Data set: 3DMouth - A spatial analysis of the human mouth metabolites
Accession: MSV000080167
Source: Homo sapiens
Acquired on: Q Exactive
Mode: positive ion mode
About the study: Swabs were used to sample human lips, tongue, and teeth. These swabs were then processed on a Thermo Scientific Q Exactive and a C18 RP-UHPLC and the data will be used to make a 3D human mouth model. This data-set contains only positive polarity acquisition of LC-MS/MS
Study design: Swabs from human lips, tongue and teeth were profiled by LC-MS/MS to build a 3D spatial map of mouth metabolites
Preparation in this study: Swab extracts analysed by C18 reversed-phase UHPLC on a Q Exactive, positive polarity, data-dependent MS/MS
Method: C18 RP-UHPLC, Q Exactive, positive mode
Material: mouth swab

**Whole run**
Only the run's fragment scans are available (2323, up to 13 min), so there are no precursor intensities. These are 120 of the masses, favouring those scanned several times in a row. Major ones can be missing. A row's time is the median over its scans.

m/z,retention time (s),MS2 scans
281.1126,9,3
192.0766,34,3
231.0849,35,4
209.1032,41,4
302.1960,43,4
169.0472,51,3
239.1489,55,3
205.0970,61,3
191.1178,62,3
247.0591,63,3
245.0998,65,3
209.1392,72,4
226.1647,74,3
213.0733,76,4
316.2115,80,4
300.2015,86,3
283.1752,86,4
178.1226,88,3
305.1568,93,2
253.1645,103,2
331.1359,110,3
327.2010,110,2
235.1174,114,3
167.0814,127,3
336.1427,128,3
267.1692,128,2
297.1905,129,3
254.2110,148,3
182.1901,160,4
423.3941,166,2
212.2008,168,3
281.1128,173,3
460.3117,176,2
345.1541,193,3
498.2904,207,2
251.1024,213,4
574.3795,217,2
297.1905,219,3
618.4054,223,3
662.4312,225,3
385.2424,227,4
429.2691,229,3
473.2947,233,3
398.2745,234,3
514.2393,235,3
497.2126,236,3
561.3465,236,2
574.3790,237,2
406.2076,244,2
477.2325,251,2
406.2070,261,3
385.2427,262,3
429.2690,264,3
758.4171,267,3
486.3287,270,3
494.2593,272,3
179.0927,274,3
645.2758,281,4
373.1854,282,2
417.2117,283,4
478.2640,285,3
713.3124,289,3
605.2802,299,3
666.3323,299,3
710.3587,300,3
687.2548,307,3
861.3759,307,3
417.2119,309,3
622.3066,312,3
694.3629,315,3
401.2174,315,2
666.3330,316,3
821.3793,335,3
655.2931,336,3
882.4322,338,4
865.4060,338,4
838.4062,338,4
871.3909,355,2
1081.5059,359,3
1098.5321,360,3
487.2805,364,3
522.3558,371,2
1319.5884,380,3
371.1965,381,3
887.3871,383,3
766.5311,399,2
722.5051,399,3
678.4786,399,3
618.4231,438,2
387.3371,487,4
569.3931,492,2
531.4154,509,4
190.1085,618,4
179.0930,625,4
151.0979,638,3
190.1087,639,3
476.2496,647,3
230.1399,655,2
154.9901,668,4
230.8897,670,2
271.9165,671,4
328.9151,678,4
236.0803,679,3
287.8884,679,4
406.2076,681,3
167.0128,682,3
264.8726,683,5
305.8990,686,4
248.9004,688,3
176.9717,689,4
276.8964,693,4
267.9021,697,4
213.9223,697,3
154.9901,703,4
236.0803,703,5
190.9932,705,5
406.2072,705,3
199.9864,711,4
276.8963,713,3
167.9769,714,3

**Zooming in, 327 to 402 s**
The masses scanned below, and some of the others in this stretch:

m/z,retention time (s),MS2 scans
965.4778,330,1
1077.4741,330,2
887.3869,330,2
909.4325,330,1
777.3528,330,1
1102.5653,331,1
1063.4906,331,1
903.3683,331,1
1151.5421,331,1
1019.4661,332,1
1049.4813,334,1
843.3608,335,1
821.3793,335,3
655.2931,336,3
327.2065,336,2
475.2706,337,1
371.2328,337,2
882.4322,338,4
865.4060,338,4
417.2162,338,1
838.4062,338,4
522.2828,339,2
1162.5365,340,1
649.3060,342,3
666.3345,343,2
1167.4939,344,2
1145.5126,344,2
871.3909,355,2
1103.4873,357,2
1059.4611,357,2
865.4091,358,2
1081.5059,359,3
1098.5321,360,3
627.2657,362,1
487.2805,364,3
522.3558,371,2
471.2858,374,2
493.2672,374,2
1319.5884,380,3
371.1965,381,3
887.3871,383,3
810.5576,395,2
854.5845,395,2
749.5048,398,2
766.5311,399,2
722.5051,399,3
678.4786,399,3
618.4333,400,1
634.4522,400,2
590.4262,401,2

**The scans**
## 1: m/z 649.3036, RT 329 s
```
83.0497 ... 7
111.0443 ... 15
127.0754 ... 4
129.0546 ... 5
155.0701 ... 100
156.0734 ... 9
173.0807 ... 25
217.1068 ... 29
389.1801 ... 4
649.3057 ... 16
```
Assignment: Tentative composition C30H49O15+. Confidence 0.66.
Peaks:
  83.0497: C5H7O+
  111.0443: C6H7O2+
  127.0754: C7H11O2+
  129.0546: C6H9O3+
  173.0807: C8H13O4+
  217.1068: C10H17O5+
  389.1801: C18H29O9+
  649.3057: C30H49O15+ (precursor)
Possible structures for C30H48O15 [M+H]+ (probability):
  O=C1CCCCC(=O)OCCOCCOC(=O)CCCCC(=O)OCCOCCOC(=O)CCCCC(=O)OCCOCCO1 (in silico) (0.22)
  not listed (0.78)

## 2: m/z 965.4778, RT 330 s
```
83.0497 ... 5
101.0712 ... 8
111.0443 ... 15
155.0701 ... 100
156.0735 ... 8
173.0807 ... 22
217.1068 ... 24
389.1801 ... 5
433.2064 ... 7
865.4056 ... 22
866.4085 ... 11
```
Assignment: By mass alone: 101.0712 C4H9N2O+, 83.0497 C5H7O+. No confident formula. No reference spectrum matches.

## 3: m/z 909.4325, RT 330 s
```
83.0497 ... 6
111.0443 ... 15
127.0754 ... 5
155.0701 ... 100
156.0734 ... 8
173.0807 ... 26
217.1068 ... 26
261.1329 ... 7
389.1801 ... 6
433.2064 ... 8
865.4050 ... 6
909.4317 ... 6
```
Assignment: By mass alone: 111.0443 C6H7O2+, 83.0497 C5H7O+. No confident formula. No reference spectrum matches.

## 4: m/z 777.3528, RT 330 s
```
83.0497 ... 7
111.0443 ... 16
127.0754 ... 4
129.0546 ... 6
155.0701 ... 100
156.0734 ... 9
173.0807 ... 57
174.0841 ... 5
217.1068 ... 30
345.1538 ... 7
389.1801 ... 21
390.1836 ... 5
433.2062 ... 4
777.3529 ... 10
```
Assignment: C36H57O18+; most likely C18H28O9 as [2M+H]+. No structure assigned. Another ion of the same compound would help confirm this. Confidence 0.77.
Peaks:
  83.0497: C5H7O+
  111.0443: C6H7O2+
  127.0754: C7H11O2+
  129.0546: C6H9O3+
  173.0807: C8H13O4+
  217.1068: C10H17O5+
  345.1538: C16H25O8+
  389.1801: C18H29O9+
  433.2062: C20H33O10+
  777.3529: C36H57O18+ (precursor)

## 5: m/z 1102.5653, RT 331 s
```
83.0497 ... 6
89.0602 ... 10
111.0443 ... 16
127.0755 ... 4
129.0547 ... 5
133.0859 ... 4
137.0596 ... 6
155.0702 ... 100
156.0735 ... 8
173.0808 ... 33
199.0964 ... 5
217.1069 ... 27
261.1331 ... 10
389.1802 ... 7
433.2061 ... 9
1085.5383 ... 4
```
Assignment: By mass alone: 111.0443 C6H7O2+, 89.0602 C4H9O2+, 83.0497 C5H7O+. No confident formula. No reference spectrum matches.

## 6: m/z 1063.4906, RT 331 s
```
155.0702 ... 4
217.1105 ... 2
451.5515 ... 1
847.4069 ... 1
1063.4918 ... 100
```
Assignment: Tentative composition C48H80NaO24+. Another ion of the same compound would help confirm this. Confidence 0.78.
Peaks:
  847.4069: C33H67O24+
  1063.4918: C48H80NaO24+ (precursor)

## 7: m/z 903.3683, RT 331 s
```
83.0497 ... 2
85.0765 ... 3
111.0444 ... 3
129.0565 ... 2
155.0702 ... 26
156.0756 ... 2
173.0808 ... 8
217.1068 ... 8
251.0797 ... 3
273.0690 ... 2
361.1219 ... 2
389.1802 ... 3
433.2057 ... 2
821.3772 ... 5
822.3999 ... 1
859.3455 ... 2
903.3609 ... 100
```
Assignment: By mass alone: 111.0444 C6H7O2+, 85.0765 C4H9N2+, 83.0497 C5H7O+. No confident formula. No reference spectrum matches.

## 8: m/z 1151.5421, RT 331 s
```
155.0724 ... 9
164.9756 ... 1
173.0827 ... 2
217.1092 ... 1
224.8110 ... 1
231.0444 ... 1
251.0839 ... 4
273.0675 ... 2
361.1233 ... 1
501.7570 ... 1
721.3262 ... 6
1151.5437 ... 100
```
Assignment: Tentative composition C52H88NaO26+. Another ion of the same compound would help confirm this.

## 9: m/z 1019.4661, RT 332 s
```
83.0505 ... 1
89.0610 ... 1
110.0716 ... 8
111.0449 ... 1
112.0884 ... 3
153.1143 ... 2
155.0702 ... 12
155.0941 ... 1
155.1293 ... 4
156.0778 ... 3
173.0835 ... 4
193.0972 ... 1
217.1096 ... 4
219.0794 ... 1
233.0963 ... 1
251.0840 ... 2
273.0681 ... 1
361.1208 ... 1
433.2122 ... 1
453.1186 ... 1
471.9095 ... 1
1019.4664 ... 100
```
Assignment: By mass alone: 155.1293 C7H15N4+, 111.0449 C6H7O2+, 110.0716 C5H8N3+. Often a marker: 110.0716 (histidine immonium); isomers are possible. No confident formula. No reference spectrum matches.

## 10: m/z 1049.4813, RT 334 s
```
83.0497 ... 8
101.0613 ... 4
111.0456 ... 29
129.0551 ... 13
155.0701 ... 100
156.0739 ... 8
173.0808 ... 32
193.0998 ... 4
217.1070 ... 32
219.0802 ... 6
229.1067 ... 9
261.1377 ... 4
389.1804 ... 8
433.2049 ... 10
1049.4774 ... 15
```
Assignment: By mass alone: 129.0551 C6H9O3+, 83.0497 C5H7O+. No confident formula. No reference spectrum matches.

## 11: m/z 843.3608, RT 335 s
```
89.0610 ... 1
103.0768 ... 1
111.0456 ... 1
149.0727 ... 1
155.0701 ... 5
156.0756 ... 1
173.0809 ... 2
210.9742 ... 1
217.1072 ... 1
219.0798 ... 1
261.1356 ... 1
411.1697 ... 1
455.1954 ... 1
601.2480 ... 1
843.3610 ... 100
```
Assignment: C38H60NaO19+; most likely C38H60O19 as [M+Na]+. No structure assigned. Another ion of the same compound would help confirm this. Confidence 0.83.
Peaks:
  173.0809: C8H13O4+
  217.1072: C10H17O5+
  843.3610: C38H60NaO19+ (precursor)

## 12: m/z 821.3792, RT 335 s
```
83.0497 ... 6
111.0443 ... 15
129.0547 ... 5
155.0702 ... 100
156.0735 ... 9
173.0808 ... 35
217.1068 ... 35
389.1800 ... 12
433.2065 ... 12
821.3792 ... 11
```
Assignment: Elutes with scan 11, and together they fit one molecule, C38H60O19, as [M+Na]+ there and [M+H]+ here. That would make the ion C38H61O19+.
Peaks:
  83.0497: C5H7O+
  111.0443: C6H7O2+
  129.0547: C6H9O3+
  173.0808: C8H13O4+
  217.1068: C10H17O5+
  389.1800: C18H29O9+
  433.2065: C20H33O10+
  821.3792: C38H61O19+ (precursor)
Possible structures for C38H60O19 [M+H]+ (probability):
  O=C1CCCCC(=O)OCCOCCOC(=O)CCCCC(=O)OCCOC(=O)CCCCC(=O)OCCOCCOC(=O)CCCCC(=O)OCCOCCO1 (in silico) (0.18)
  not listed (0.82)

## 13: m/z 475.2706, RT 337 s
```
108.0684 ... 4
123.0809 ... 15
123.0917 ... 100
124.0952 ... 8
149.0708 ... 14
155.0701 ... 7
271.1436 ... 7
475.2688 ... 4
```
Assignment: By mass alone: 123.0917 C7H11N2+, 123.0809 C8H11O+. Tentative formulas, best first: C28H35N4O3+ 0.14. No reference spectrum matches.

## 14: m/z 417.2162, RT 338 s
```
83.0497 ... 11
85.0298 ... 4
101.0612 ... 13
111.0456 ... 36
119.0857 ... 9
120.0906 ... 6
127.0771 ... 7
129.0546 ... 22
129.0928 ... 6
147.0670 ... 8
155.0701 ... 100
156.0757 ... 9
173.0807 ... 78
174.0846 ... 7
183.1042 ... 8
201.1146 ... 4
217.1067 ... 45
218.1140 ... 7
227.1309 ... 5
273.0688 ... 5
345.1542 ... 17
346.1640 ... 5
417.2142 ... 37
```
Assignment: By mass alone: 119.0857 C9H11+, 83.0497 C5H7O+. No confident formula. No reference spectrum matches.

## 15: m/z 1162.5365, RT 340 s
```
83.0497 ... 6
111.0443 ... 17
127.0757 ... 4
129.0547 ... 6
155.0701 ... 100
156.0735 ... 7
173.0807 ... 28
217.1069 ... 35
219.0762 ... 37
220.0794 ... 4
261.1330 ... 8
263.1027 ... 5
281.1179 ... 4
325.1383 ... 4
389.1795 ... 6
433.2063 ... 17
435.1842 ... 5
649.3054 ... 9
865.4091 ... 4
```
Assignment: By mass alone: 111.0443 C6H7O2+, 83.0497 C5H7O+. No confident formula. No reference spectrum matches.

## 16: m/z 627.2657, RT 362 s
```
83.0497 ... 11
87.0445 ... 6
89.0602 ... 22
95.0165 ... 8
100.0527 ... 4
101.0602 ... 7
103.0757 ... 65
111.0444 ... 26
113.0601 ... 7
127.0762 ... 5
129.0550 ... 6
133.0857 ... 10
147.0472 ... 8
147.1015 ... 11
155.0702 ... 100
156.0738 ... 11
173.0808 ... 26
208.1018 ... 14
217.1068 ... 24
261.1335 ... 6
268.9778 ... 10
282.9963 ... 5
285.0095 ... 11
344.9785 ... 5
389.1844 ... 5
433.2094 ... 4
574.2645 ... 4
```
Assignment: By mass alone: 129.0550 C6H9O3+, 127.0762 C7H11O2+, 113.0601 C6H9O2+, 111.0444 C6H7O2+, 103.0757 C5H11O2+, 101.0602 C5H9O2+, 89.0602 C4H9O2+, 87.0445 C4H7O2+, 83.0497 C5H7O+. Often a marker: 89.0602 (polyethylene glycol unit); isomers are possible. No confident formula. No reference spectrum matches.

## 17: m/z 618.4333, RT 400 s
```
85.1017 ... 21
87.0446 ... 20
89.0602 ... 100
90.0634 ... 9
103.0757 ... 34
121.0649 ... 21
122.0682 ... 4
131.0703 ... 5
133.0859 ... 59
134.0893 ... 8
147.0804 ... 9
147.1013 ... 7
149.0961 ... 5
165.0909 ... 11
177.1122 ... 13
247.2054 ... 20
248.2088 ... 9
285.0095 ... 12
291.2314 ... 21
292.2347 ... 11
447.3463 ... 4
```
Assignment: By mass alone: 103.0757 C5H11O2+, 89.0602 C4H9O2+, 87.0446 C4H7O2+, 85.1017 C6H13+. Often a marker: 89.0602 (polyethylene glycol unit); isomers are possible. No confident formula. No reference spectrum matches.

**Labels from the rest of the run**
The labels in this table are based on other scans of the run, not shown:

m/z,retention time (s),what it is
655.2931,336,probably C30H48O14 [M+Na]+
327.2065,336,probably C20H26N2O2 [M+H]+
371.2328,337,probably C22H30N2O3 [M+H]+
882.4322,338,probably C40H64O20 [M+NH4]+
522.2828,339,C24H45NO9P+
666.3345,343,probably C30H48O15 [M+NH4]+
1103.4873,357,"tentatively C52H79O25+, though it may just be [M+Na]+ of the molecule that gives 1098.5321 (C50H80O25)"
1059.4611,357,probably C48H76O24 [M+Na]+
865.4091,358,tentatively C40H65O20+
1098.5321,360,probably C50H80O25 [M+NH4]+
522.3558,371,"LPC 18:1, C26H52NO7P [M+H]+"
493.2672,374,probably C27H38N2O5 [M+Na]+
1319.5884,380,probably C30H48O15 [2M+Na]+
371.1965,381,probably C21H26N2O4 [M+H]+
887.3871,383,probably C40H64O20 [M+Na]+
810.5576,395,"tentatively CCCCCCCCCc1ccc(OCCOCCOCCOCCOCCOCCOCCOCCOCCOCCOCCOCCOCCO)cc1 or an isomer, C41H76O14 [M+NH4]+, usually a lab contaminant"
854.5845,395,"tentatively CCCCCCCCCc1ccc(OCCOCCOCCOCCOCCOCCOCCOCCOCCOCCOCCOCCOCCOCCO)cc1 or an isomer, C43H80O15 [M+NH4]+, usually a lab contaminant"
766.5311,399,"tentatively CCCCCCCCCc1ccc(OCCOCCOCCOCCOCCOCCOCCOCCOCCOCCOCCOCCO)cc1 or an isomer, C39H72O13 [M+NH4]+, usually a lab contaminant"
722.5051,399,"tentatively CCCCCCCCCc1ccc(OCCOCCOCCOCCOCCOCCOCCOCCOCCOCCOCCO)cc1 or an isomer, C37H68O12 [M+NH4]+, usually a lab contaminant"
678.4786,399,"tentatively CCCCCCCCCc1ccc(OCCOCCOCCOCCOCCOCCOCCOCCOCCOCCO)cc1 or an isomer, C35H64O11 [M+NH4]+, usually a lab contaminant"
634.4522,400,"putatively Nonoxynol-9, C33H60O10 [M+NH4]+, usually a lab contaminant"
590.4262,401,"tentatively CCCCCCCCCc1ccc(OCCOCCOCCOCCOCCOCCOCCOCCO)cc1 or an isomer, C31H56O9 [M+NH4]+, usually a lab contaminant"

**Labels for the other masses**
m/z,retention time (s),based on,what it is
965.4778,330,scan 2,unassigned
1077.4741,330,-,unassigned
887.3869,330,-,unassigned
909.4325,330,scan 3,unassigned
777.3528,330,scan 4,probably C18H28O9 [2M+H]+
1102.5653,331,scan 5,unassigned
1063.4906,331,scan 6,tentatively C48H80NaO24+
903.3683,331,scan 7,unassigned
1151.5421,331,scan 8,tentatively C52H88NaO26+
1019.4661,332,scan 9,unassigned
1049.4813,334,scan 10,unassigned
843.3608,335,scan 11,probably C38H60O19 [M+Na]+
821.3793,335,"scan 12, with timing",probably [M+H]+ of the molecule that gives 843.3608 (C38H60O19)
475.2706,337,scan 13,unassigned
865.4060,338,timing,probably [M+H]+ of the molecule that gives 882.4322 (C40H64O20)
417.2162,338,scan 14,unassigned
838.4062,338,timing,probably [M+NH4]+ of the molecule that gives 843.3608 (C38H60O19)
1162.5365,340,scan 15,unassigned
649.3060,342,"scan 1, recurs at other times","tentatively C30H49O15+ (perhaps background, or a peak's tail)"
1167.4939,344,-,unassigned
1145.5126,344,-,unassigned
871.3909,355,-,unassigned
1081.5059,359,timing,probably [M+H]+ of the molecule that gives 1098.5321 (C50H80O25)
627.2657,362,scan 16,unassigned
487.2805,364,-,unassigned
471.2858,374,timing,probably [M+H]+ of the molecule that gives 493.2672 (C27H38N2O5)
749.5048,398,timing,"probably [M+H]+ of the molecule that gives 766.5311 (C39H72O13), usually a lab contaminant"
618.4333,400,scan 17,unassigned

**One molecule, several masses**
- At 335 s, 3 masses probably come from one molecule, C38H60O19: 843.3608 [M+Na]+, 821.3793 [M+H]+ and 838.4062 [M+NH4]+.
- At 338 s, 2 masses probably come from one molecule, C40H64O20: 882.4322 [M+NH4]+ and 865.4060 [M+H]+.
- At 360 s, 2 masses probably come from one molecule, C50H80O25: 1098.5321 [M+NH4]+ and 1081.5059 [M+H]+.
- At 374 s, 2 masses probably come from one molecule, C27H38N2O5: 493.2672 [M+Na]+ and 471.2858 [M+H]+.
- At 399 s, 2 masses probably come from one molecule, tentatively CCCCCCCCCc1ccc(OCCOCCOCCOCCOCCOCCOCCOCCOCCOCCOCCOCCO)cc1 or an isomer (C39H72O13), usually a lab contaminant: 766.5311 [M+NH4]+ and 749.5048 [M+H]+.